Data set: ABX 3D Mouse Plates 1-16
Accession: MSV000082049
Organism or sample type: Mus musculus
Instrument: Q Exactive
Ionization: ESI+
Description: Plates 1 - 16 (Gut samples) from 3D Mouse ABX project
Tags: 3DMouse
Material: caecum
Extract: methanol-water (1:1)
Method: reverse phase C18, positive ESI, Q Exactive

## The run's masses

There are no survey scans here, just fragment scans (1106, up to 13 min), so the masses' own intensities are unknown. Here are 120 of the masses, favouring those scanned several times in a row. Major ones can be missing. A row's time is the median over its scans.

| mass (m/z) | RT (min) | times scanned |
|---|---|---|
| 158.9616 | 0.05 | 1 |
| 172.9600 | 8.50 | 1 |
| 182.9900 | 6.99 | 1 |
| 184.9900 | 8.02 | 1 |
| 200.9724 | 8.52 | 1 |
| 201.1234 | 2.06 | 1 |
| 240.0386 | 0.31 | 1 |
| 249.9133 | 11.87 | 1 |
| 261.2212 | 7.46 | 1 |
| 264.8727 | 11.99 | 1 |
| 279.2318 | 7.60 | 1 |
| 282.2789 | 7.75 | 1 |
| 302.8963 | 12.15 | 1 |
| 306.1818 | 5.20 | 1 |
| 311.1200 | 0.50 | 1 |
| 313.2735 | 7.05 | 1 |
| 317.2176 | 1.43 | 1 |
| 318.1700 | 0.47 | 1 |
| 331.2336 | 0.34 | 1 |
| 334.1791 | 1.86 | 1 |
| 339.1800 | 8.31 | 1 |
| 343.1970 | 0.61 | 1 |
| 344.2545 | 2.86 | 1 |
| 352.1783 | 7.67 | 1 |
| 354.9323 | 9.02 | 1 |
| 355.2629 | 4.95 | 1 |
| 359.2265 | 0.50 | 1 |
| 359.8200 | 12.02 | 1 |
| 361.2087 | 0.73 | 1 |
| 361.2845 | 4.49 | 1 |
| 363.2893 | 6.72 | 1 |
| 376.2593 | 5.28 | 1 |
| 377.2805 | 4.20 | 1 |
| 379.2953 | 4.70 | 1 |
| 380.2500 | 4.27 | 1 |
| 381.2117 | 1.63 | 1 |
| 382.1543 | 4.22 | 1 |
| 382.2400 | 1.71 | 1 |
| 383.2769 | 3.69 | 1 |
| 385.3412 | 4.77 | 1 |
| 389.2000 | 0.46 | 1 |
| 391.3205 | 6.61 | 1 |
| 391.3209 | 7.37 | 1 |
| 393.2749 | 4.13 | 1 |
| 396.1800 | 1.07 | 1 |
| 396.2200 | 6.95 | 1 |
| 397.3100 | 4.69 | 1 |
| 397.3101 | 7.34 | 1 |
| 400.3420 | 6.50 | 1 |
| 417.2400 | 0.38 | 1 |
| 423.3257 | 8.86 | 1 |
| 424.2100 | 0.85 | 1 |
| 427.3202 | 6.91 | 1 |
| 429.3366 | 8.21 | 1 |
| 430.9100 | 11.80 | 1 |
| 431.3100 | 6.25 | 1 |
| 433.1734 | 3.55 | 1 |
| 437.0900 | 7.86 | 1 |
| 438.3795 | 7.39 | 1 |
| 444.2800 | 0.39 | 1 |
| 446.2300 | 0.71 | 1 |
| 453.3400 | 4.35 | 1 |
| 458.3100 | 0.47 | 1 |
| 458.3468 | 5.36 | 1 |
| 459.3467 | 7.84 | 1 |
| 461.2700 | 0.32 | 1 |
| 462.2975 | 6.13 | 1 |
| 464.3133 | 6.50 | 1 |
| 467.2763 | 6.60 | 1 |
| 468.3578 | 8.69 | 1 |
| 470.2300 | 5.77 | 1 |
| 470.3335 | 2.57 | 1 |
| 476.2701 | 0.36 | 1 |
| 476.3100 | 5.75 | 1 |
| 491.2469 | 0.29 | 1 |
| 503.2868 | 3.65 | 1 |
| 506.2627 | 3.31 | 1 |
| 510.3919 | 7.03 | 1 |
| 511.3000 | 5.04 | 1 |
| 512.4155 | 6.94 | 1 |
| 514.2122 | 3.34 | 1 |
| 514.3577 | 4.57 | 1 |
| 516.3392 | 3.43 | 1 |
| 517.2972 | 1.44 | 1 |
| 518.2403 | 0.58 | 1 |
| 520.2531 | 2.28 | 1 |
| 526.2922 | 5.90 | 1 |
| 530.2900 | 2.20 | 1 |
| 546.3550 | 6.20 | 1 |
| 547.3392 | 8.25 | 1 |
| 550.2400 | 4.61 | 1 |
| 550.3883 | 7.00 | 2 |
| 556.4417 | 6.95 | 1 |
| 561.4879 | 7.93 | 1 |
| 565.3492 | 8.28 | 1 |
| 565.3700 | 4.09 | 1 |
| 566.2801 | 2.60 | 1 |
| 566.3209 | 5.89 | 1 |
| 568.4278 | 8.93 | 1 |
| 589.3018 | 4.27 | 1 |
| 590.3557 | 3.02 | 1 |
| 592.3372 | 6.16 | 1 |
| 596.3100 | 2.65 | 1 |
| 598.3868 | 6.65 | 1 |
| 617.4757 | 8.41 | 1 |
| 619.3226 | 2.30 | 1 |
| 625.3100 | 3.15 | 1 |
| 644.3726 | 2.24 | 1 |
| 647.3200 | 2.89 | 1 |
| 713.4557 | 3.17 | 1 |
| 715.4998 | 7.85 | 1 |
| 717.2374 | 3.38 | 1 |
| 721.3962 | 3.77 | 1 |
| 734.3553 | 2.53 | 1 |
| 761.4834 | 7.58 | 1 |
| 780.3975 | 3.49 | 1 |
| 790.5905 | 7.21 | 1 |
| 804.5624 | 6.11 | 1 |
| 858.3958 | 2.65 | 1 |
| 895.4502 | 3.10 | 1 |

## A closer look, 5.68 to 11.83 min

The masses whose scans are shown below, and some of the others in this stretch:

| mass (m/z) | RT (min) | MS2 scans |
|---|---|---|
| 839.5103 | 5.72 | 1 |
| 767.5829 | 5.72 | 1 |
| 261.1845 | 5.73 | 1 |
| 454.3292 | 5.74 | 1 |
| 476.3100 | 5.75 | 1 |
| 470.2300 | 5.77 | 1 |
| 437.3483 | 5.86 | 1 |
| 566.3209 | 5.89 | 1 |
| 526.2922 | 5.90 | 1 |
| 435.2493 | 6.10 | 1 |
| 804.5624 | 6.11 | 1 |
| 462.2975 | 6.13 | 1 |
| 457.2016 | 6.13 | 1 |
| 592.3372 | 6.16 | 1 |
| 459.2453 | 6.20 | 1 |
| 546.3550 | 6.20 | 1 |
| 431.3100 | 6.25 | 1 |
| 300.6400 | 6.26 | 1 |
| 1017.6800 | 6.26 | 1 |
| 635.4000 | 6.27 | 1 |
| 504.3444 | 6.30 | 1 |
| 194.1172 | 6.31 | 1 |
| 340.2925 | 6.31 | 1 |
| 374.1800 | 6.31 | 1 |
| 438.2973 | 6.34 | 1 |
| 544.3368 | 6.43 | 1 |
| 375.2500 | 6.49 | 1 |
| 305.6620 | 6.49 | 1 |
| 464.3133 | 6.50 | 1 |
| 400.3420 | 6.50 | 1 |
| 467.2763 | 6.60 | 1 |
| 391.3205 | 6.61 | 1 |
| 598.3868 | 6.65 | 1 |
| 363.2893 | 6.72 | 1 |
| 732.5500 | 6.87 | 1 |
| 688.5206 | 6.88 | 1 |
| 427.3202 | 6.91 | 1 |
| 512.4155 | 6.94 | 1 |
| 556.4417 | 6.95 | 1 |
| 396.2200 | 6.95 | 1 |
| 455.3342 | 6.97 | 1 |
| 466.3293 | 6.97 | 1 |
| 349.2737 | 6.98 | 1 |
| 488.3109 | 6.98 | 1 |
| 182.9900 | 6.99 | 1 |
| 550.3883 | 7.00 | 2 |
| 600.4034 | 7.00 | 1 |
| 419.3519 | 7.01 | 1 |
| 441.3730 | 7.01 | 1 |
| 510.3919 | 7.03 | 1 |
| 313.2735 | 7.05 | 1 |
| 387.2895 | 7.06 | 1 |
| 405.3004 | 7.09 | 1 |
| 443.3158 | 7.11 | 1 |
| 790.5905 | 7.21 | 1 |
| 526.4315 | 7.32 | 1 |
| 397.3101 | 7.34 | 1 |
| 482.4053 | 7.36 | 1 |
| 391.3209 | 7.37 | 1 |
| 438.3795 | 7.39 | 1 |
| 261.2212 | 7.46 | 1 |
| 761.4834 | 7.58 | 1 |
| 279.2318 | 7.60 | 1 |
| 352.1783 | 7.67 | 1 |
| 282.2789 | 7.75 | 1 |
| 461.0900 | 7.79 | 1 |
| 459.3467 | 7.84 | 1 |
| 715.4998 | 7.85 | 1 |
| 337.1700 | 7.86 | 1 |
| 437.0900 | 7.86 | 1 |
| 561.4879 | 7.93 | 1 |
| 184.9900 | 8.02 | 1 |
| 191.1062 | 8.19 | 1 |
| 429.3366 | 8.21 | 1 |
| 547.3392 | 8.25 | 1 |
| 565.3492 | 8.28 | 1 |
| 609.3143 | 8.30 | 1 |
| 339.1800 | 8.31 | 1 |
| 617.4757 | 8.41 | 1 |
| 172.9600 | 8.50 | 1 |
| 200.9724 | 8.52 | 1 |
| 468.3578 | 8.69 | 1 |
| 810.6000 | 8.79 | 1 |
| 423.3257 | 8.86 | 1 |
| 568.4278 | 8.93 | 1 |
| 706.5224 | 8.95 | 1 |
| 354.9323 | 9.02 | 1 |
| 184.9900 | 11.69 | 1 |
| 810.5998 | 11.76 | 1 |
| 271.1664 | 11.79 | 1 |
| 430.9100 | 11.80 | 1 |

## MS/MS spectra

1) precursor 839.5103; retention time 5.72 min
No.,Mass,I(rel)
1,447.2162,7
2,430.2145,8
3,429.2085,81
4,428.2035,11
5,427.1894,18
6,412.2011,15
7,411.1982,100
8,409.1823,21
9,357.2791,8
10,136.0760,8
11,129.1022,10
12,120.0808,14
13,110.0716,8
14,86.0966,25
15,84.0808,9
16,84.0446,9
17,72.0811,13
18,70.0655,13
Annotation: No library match. No formula scored well. Fragments with one fitting formula: 136.0760 C8H10NO+, 129.1022 C6H13N2O+, 120.0808 C8H10N+, 110.0716 C5H8N3+, 86.0966 C5H12N+, 84.0808 C5H10N+, 84.0446 C4H6NO+, 72.0811 C4H10N+, 70.0655 C4H8N+.

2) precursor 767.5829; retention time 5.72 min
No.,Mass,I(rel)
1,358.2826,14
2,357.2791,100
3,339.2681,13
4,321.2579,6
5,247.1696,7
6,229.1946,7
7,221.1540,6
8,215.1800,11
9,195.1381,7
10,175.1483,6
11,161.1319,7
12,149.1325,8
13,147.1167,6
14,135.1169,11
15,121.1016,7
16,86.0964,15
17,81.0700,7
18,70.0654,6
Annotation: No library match. No formula scored well. Fragments with one fitting formula: 161.1319 C12H17+, 149.1325 C11H17+, 147.1167 C11H15+, 135.1169 C10H15+, 121.1016 C9H13+, 86.0964 C5H12N+, 81.0700 C6H9+, 70.0654 C4H8N+.

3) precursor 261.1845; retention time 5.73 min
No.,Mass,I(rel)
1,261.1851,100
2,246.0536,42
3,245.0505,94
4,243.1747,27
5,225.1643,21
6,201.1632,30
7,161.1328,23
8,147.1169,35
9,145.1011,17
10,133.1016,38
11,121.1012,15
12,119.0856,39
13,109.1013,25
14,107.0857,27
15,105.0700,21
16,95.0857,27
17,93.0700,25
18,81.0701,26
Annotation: Ion formula C17H25O2+; adduct and structure open. (p = 1.00).
Fragment ions: m/z 81.0701 C6H9+; m/z 93.0700 C7H9+; m/z 95.0857 C7H11+; m/z 105.0700 C8H9+; m/z 107.0857 C8H11+; m/z 109.1013 C8H13+; m/z 119.0856 C9H11+; m/z 121.1012 C9H13+; m/z 133.1016 C10H13+; m/z 145.1011 C11H13+; m/z 147.1169 C11H15+; m/z 161.1328 C12H17+; m/z 201.1632 C15H21+ (loss of C2H4O2); m/z 225.1643 C17H21+ (loss of 2 H2O); m/z 243.1747 C17H23O+ (loss of H2O); m/z 261.1851 precursor

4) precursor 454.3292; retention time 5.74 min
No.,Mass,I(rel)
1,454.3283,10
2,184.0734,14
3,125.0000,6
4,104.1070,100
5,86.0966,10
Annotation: Likely the lipid LPC O-14:0 (C22H48NO6P, [M+H]+). (p = 0.81).
Fragment ions: m/z 86.0966 C5H12N+; m/z 104.1070 C5H14NO+; m/z 125.0000 C2H6O4P+; m/z 184.0734 C5H15NO4P+; m/z 454.3283 precursor

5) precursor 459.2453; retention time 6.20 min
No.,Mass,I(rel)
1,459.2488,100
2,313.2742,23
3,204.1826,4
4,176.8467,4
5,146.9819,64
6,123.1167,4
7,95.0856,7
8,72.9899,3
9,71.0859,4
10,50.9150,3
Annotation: Ion formula probably C21H41NaO7P+. (p = 0.59). Class: Glycerophospholipids.
Ranked candidates for C21H41O7P [M+Na]+: CCCCCCCCCCCCCCCC(=O)OCC(O)COP1(=O)OCCO1 (in silico) (12%); none of these (88%)
Fragment ions: m/z 71.0859 C5H11+; m/z 95.0856 C7H11+; m/z 123.1167 C9H15+; m/z 146.9819 C2H5NaO4P+; m/z 313.2742 C19H37O3+; m/z 459.2488 precursor

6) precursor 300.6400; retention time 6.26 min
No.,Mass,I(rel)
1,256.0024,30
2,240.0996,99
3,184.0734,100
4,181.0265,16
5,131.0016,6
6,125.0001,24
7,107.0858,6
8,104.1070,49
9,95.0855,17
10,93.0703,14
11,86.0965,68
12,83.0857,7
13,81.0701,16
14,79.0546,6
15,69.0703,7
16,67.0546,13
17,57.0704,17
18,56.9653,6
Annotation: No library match. No formula scored well. Fragments with one fitting formula: 95.0855 C7H11+, 93.0703 C7H9+, 86.0965 C5H12N+, 83.0857 C6H11+, 81.0701 C6H9+, 79.0546 C6H7+, 69.0703 C5H9+, 67.0546 C5H7+, 57.0704 C4H9+.

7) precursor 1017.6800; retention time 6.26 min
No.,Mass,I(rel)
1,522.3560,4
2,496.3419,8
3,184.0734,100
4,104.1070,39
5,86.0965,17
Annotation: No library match. No formula scored well. Fragments with one fitting formula: 104.1070 C5H14NO+, 86.0965 C5H12N+.

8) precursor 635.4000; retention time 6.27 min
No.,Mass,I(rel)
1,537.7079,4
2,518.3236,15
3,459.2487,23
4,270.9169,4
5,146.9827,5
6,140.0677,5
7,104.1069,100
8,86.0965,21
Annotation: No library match. No formula scored well. Fragments with one fitting formula: 104.1069 C5H14NO+, 86.0965 C5H12N+.

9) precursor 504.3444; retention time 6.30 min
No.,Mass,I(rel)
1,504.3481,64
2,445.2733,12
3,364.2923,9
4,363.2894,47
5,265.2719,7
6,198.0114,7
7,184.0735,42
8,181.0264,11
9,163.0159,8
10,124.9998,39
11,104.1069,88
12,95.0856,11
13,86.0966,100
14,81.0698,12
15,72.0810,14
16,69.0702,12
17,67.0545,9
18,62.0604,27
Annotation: Ion formula probably C26H51NO6P+. (p = 0.84). Class: Glycerophospholipids.
Fragment ions: m/z 62.0604 C2H8NO+; m/z 67.0545 C5H7+; m/z 69.0702 C5H9+; m/z 72.0810 C4H10N+; m/z 81.0698 C6H9+; m/z 86.0966 C5H12N+; m/z 95.0856 C7H11+; m/z 104.1069 C5H14NO+; m/z 124.9998 C2H6O4P+; m/z 163.0159 C5H8O4P+; m/z 181.0264 C5H10O5P+; m/z 184.0735 C5H15NO4P+; m/z 363.2894 C23H39O3+; m/z 445.2733 C23H42O6P+ (loss of C3H9N); m/z 504.3481 precursor

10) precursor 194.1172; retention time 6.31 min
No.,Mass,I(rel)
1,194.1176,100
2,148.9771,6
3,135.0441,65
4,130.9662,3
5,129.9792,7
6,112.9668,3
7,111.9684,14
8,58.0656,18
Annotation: Ion C11H16NO2+, likely [M]+ of C11H16NO2; structure open. (p = 0.73).
Ranked candidates for C11H16NO2 [M]+: (4-carboxyphenyl)methyl-trimethylazanium, C[N+](C)(C)Cc1ccc(C(=O)O)cc1 (51%); none of these (49%)
Fragment ions: m/z 58.0656 C3H8N+; m/z 135.0441 C8H7O2+ (loss of C3H9N); m/z 194.1176 precursor

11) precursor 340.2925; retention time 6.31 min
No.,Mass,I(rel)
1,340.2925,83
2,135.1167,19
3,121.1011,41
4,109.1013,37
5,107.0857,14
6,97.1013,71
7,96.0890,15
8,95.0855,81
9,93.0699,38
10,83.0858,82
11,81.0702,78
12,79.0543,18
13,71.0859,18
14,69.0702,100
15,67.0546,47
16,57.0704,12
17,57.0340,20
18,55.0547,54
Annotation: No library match. No formula scored well. Fragments with one fitting formula: 135.1167 C10H15+, 121.1011 C9H13+, 109.1013 C8H13+, 107.0857 C8H11+, 97.1013 C7H13+, 95.0855 C7H11+, 93.0699 C7H9+, 83.0858 C6H11+, 81.0702 C6H9+, 79.0543 C6H7+, 71.0859 C5H11+, 69.0702 C5H9+, 67.0546 C5H7+, 57.0704 C4H9+, 57.0340 C3H5O+, 55.0547 C4H7+.

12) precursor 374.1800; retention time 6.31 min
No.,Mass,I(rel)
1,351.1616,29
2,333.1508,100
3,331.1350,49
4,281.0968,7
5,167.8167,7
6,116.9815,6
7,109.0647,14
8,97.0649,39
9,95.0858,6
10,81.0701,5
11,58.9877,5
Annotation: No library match. No formula scored well. Fragments with one fitting formula: 109.0647 C7H9O+, 97.0649 C6H9O+, 95.0858 C7H11+, 81.0701 C6H9+.

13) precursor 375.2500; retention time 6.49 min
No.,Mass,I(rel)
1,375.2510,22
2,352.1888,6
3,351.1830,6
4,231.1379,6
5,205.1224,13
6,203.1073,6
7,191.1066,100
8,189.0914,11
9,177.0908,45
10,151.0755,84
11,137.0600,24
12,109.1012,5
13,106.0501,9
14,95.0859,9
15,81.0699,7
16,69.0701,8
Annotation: Ion formula C21H36NaO4+; adduct and structure open. This ion alone may not settle the call. (p = 0.92).
Fragment ions: m/z 69.0701 C5H9+; m/z 81.0699 C6H9+; m/z 95.0859 C7H11+; m/z 109.1012 C8H13+; m/z 137.0600 C8H9O2+; m/z 151.0755 C9H11O2+; m/z 177.0908 C11H13O2+; m/z 189.0914 C12H13O2+; m/z 191.1066 C12H15O2+; m/z 203.1073 C13H15O2+; m/z 205.1224 C13H17O2+; m/z 375.2510 precursor

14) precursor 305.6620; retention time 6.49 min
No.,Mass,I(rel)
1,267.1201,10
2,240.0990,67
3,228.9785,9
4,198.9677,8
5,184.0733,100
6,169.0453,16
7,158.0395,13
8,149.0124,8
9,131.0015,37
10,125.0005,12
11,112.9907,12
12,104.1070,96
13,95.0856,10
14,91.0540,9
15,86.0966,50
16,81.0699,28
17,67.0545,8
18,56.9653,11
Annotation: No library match. No formula scored well. Fragments with one fitting formula: 104.1070 C5H14NO+, 95.0856 C7H11+, 91.0540 C7H7+, 86.0966 C5H12N+, 81.0699 C6H9+, 67.0545 C5H7+.

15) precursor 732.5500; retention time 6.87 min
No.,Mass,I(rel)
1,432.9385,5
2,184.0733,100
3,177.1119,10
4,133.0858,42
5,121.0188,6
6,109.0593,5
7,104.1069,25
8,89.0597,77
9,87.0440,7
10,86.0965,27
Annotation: PC 32:1, C40H78NO8P, [M+H]+; phosphatidylcholine by its class-specific fragments. Only the total of carbons and double bonds is known.
Fragment ions: m/z 86.0965 C5H12N+; m/z 87.0440 C4H7O2+; m/z 104.1069 C5H14NO+; m/z 184.0733 C5H15NO4P+

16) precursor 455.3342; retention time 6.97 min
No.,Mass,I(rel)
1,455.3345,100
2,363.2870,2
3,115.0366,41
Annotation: Ion C24H48NaO6+, likely [M+Na]+ of C24H48O6; structure open. (p = 1.00).
Fragment ions: m/z 115.0366 C3H8NaO3+; m/z 363.2870 C21H40NaO3+ (loss of C3H8O3); m/z 455.3345 precursor

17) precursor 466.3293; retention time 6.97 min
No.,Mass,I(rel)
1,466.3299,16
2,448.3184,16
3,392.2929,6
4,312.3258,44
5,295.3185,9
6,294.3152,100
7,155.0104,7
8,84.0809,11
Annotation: Ion C23H49NO6P+, likely [M+H]+ of C23H48NO6P; structure open. (p = 0.96). Class: Glycerophospholipids.
Fragment ions: m/z 84.0809 C5H10N+; m/z 155.0104 C3H8O5P+; m/z 294.3152 C20H40N+; m/z 312.3258 C20H42NO+; m/z 392.2929 C20H43NO4P+ (loss of C3H6O2); m/z 448.3184 C23H47NO5P+ (loss of H2O); m/z 466.3299 precursor

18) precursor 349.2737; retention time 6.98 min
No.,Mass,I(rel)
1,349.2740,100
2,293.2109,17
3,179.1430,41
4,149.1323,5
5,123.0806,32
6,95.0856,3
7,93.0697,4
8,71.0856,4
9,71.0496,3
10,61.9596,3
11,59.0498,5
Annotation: Ion formula C22H37O3+; adduct and structure open. (p = 0.99).
Fragment ions: m/z 59.0498 C3H7O+; m/z 71.0496 C4H7O+; m/z 71.0856 C5H11+; m/z 93.0697 C7H9+; m/z 95.0856 C7H11+; m/z 123.0806 C8H11O+; m/z 149.1323 C11H17+; m/z 179.1430 C12H19O+; m/z 293.2109 C18H29O3+ (loss of C4H8); m/z 349.2740 precursor

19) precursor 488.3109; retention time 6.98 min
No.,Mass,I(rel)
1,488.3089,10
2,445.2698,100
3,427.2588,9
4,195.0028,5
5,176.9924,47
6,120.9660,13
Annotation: Comes out with scan 17, and the two masses fit one molecule, C23H48NO6P, as [M+H]+ there and [M+Na]+ here. Likely the lipid LPE O-18:1 (C23H48NO6P, [M+Na]+). (p = 0.72).
Fragment ions: m/z 176.9924 C3H7NaO5P+; m/z 195.0028 C3H9NaO6P+; m/z 427.2588 C21H41NaO5P+ (loss of C2H7NO); m/z 445.2698 C21H43NaO6P+ (loss of C2H5N); m/z 488.3089 precursor

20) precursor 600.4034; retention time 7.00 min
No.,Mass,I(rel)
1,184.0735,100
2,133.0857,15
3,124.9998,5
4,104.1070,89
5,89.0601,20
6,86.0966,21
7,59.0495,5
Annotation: lysophosphatidylcholine; LPC 24:4; C32H58NO7P; [M+H]+.
Fragment ions: m/z 59.0495 C3H7O+; m/z 86.0966 C5H12N+; m/z 104.1070 C5H14NO+; m/z 124.9998 C2H6O4P+; m/z 184.0735 C5H15NO4P+

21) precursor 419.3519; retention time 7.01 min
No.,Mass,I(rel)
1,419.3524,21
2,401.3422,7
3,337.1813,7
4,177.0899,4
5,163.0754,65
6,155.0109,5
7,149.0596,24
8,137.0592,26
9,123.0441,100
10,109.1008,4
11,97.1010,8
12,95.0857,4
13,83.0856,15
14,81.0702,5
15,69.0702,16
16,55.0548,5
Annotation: Ion formula C27H47O3+; adduct and structure open. (p = 0.99).
Ranked candidates for C27H46O3 [M+H]+: 1-(3,5-dihydroxyphenyl)henicosan-2-one, CCCCCCCCCCCCCCCCCCCC(=O)Cc1cc(O)cc(O)c1 (5%); 2-(21-hydroxyhenicos-1-enyl)benzene-1,3-diol, OCCCCCCCCCCCCCCCCCCCC=Cc1c(O)cccc1O (3%); OCCCCCCC=CCCCCCCCCCCCCCc1cc(O)cc(O)c1 (in silico) (3%); none of these (89%)
Fragment ions: m/z 55.0548 C4H7+; m/z 69.0702 C5H9+; m/z 81.0702 C6H9+; m/z 83.0856 C6H11+; m/z 95.0857 C7H11+; m/z 97.1010 C7H13+; m/z 109.1008 C8H13+; m/z 123.0441 C7H7O2+; m/z 137.0592 C8H9O2+; m/z 149.0596 C9H9O2+; m/z 163.0754 C10H11O2+; m/z 401.3422 C27H45O2+ (loss of H2O); m/z 419.3524 precursor

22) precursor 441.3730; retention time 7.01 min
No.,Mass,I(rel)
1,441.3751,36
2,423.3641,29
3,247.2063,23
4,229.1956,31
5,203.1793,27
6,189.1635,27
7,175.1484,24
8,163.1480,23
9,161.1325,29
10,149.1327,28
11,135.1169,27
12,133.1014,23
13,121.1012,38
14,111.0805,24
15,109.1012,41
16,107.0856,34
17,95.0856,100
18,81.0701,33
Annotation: Ion C30H49O2+, likely [M+H]+ of C30H48O2; structure open. (p = 0.81). Class: Prenol lipids.
Ranked candidates: Soyaspongenol C, CC1(C)C=CC2(C)CCC3(C)C(=CCC4C5(C)CCC(O)C(C)(CO)C5CCC43C)C2C1 as [M+H]+ (29%); soyasapogenol B, CC1(C)CC(O)C2(C)CCC3(C)C(=CCC4C5(C)CCC(O)C(C)(CO)C5CCC43C)C2C1 as [M+H-H2O]+ (8%); CC1C(=O)CCC2C1(C)CCC1C2(C)CCC2(C)C3CC(C)(CO)CCC3(CO)CCC12C as [M+H-H2O]+ (3%); none of these (60%)
Fragment ions: m/z 81.0701 C6H9+; m/z 95.0856 C7H11+; m/z 107.0856 C8H11+; m/z 109.1012 C8H13+; m/z 111.0805 C7H11O+; m/z 121.1012 C9H13+; m/z 133.1014 C10H13+; m/z 135.1169 C10H15+; m/z 149.1327 C11H17+; m/z 161.1325 C12H17+; m/z 163.1480 C12H19+; m/z 175.1484 C13H19+; m/z 189.1635 C14H21+; m/z 203.1793 C15H23+; m/z 229.1956 C17H25+; m/z 247.2063 C17H27O+; m/z 423.3641 C30H47O+ (loss of H2O); m/z 441.3751 precursor

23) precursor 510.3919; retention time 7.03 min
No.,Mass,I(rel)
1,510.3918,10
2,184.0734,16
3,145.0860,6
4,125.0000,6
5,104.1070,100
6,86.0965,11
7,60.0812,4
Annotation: Lipid LPC O-18:0 (C26H56NO6P, [M+H]+), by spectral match.
Fragment ions: m/z 60.0812 C3H10N+; m/z 86.0965 C5H12N+; m/z 104.1070 C5H14NO+; m/z 125.0000 C2H6O4P+; m/z 184.0734 C5H15NO4P+; m/z 510.3918 precursor

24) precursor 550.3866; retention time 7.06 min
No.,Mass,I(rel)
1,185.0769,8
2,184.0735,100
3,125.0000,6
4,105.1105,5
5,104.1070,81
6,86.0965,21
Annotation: LPC 20:1, C28H56NO7P, [M+H]+; lysophosphatidylcholine by its class-specific fragments.
Fragment ions: m/z 86.0965 C5H12N+; m/z 104.1070 C5H14NO+; m/z 125.0000 C2H6O4P+; m/z 184.0735 C5H15NO4P+

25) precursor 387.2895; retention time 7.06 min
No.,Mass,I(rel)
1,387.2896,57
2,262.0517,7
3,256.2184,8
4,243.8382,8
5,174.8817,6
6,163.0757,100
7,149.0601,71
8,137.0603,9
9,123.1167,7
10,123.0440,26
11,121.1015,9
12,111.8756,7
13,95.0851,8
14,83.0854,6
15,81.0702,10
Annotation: Ion formula C25H39O3+; adduct and structure open. (p = 0.98).
Fragment ions: m/z 81.0702 C6H9+; m/z 83.0854 C6H11+; m/z 95.0851 C7H11+; m/z 121.1015 C9H13+; m/z 123.0440 C7H7O2+; m/z 123.1167 C9H15+; m/z 137.0603 C8H9O2+; m/z 149.0601 C9H9O2+; m/z 163.0757 C10H11O2+; m/z 387.2896 precursor

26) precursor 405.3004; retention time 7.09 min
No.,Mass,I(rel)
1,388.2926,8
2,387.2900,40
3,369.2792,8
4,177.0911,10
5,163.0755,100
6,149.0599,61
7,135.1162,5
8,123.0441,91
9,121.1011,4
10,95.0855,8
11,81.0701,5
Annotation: Ion formula C25H41O4+; adduct and structure open. (p = 1.00). Class: Fatty Acyls.
Fragment ions: m/z 81.0701 C6H9+; m/z 95.0855 C7H11+; m/z 121.1011 C9H13+; m/z 123.0441 C7H7O2+; m/z 135.1162 C10H15+; m/z 149.0599 C9H9O2+; m/z 163.0755 C10H11O2+; m/z 177.0911 C11H13O2+; m/z 369.2792 C25H37O2+ (loss of 2 H2O); m/z 387.2900 C25H39O3+ (loss of H2O)

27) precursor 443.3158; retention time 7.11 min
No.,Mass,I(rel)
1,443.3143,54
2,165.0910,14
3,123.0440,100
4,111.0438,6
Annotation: Ion formula C28H43O4+; adduct and structure open. (p = 0.99). Class: Phenols.
Fragment ions: m/z 111.0438 C6H7O2+; m/z 123.0440 C7H7O2+; m/z 165.0910 C10H13O2+; m/z 443.3143 precursor

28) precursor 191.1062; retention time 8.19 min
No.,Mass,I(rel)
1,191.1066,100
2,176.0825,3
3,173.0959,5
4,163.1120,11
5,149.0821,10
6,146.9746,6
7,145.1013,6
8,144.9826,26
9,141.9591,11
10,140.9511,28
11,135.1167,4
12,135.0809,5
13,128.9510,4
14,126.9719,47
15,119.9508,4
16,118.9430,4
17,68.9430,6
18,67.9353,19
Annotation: Ion formula C12H15O2+; adduct and structure open. Some main peaks are unassigned, so the spectrum may be mixed.

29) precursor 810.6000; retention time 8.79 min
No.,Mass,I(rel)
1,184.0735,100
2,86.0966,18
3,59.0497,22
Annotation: Ion C46H85NO8P+, likely [M+H]+ of C46H84NO8P; structure open. (p = 0.96). Class: Glycerophospholipids.
Fragment ions: m/z 59.0497 C3H7O+; m/z 86.0966 C5H12N+; m/z 184.0735 C5H15NO4P+

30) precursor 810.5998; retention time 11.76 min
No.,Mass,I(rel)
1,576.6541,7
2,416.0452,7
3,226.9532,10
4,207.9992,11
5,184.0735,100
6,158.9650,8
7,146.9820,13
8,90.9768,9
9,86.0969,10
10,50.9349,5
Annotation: Lipid PC 38:4 (C46H84NO8P, [M+H]+); chains and positions are not fixed. (p = 0.93).
Fragment ions: m/z 86.0969 C5H12N+; m/z 184.0735 C5H15NO4P+

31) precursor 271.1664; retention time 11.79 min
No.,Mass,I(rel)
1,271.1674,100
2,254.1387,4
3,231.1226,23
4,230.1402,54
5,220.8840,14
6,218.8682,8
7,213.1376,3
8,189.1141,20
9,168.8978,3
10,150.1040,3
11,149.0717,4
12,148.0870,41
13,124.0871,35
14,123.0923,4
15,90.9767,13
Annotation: Ion formula C14H19N6+; adduct and structure open. This ion alone may not settle the call. (p = 0.98).
Fragment ions: m/z 123.0923 C7H11N2+; m/z 124.0871 C6H10N3+; m/z 148.0870 C8H10N3+; m/z 189.1141 C10H13N4+ (loss of C4H6N2); m/z 230.1402 C12H16N5+ (loss of C2H3N); m/z 271.1674 precursor

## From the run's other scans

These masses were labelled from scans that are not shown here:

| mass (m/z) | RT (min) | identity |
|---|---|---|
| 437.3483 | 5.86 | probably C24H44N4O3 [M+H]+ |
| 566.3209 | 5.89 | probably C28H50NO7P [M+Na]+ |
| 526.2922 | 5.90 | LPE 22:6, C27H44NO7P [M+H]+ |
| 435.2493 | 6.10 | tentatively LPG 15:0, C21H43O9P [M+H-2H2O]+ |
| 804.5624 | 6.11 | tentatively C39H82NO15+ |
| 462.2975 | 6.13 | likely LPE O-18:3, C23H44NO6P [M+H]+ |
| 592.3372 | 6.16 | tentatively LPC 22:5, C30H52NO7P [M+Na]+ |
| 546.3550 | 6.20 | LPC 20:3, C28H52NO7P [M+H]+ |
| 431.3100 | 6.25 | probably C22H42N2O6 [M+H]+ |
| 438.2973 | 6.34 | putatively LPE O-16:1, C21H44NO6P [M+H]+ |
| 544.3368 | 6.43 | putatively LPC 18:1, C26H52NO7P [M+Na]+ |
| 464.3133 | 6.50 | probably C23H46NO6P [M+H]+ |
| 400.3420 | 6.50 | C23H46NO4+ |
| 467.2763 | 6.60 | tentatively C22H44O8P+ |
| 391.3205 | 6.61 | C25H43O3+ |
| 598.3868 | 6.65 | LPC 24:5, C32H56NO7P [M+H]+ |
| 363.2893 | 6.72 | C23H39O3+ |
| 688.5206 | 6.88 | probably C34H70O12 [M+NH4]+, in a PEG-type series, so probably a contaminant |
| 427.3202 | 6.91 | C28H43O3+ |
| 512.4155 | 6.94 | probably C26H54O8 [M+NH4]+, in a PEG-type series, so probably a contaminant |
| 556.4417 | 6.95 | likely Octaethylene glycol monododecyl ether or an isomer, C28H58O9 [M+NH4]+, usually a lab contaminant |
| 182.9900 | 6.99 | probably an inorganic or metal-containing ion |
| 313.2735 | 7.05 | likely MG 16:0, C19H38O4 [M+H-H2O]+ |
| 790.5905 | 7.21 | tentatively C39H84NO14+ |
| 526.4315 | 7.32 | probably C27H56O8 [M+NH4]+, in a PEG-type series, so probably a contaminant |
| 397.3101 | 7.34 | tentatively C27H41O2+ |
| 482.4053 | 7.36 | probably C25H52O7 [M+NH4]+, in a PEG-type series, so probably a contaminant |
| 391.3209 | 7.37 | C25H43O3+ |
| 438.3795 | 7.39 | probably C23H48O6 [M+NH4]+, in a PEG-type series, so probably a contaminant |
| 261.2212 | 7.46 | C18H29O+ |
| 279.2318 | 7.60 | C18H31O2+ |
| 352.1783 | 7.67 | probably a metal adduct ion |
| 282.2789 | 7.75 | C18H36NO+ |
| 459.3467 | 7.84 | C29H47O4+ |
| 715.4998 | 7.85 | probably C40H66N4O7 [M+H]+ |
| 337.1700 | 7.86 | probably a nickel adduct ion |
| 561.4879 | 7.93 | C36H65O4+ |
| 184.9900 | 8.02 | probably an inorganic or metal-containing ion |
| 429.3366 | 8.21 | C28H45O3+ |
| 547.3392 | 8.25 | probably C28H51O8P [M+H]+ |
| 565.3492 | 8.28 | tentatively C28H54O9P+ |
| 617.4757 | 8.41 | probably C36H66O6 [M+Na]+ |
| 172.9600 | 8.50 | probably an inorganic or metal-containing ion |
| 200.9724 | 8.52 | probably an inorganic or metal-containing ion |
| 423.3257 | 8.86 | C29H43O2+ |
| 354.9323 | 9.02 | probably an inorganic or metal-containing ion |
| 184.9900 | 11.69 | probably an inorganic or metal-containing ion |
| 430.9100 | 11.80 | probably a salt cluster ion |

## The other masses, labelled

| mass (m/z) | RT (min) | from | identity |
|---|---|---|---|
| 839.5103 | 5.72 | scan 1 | no label |
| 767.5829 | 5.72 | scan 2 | no label |
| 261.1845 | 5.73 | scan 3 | C17H25O2+ |
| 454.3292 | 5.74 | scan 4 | likely LPC O-14:0, C22H48NO6P [M+H]+ |
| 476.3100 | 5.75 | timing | probably [M+Na]+ of the molecule that gives 454.3292 (likely LPC O-14:0) |
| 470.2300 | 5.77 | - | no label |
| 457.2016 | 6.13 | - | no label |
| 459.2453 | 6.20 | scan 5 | tentatively C21H41NaO7P+ |
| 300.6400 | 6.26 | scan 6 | no label |
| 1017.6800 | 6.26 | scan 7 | no label |
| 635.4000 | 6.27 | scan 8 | no label |
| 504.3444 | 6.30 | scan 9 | tentatively C26H51NO6P+ |
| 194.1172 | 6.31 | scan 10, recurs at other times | probably C11H16NO2 [M]+ (perhaps background, or a peak's tail) |
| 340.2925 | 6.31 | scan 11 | no label |
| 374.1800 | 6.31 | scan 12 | no label |
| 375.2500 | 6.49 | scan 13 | probably C21H36NaO4+ |
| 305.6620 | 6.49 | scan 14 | no label |
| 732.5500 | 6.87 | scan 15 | PC 32:1, C40H78NO8P [M+H]+ |
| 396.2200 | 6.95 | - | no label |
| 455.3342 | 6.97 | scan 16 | probably C24H48O6 [M+Na]+ |
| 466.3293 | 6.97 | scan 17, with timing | probably [M+H]+ of the molecule that gives 488.3109 (likely LPE O-18:1) |
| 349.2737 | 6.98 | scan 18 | C22H37O3+ |
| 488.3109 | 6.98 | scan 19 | likely LPE O-18:1, C23H48NO6P [M+Na]+ |
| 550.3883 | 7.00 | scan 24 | LPC 20:1, C28H56NO7P [M+H]+ |
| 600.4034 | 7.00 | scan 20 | LPC 24:4, C32H58NO7P [M+H]+ |
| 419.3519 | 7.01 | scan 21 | C27H47O3+ |
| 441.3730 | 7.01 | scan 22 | probably C30H48O2 [M+H]+ |
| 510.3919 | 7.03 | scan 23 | putatively LPC O-18:0, C26H56NO6P [M+H]+ |
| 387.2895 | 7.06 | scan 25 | C25H39O3+ |
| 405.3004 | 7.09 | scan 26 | C25H41O4+ |
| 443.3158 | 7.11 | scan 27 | C28H43O4+ |
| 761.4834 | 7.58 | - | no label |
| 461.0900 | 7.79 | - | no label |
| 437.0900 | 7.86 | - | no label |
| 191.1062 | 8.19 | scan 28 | probably C12H15O2+ (the spectrum may be mixed) |
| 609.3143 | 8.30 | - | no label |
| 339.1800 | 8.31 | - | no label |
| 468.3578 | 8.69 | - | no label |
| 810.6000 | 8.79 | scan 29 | probably C46H84NO8P [M+H]+ |
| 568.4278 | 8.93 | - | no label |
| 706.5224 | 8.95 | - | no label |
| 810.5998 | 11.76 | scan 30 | PC 38:4, C46H84NO8P [M+H]+ |
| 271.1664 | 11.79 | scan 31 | probably C14H19N6+ |

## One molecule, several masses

- At 5.74 min, 2 masses probably come from one molecule, likely LPC O-14:0 (C22H48NO6P): 454.3292 [M+H]+ and 476.3100 [M+Na]+.
- At 6.98 min, 2 masses probably come from one molecule, likely LPE O-18:1 (C23H48NO6P): 488.3109 [M+Na]+ and 466.3293 [M+H]+.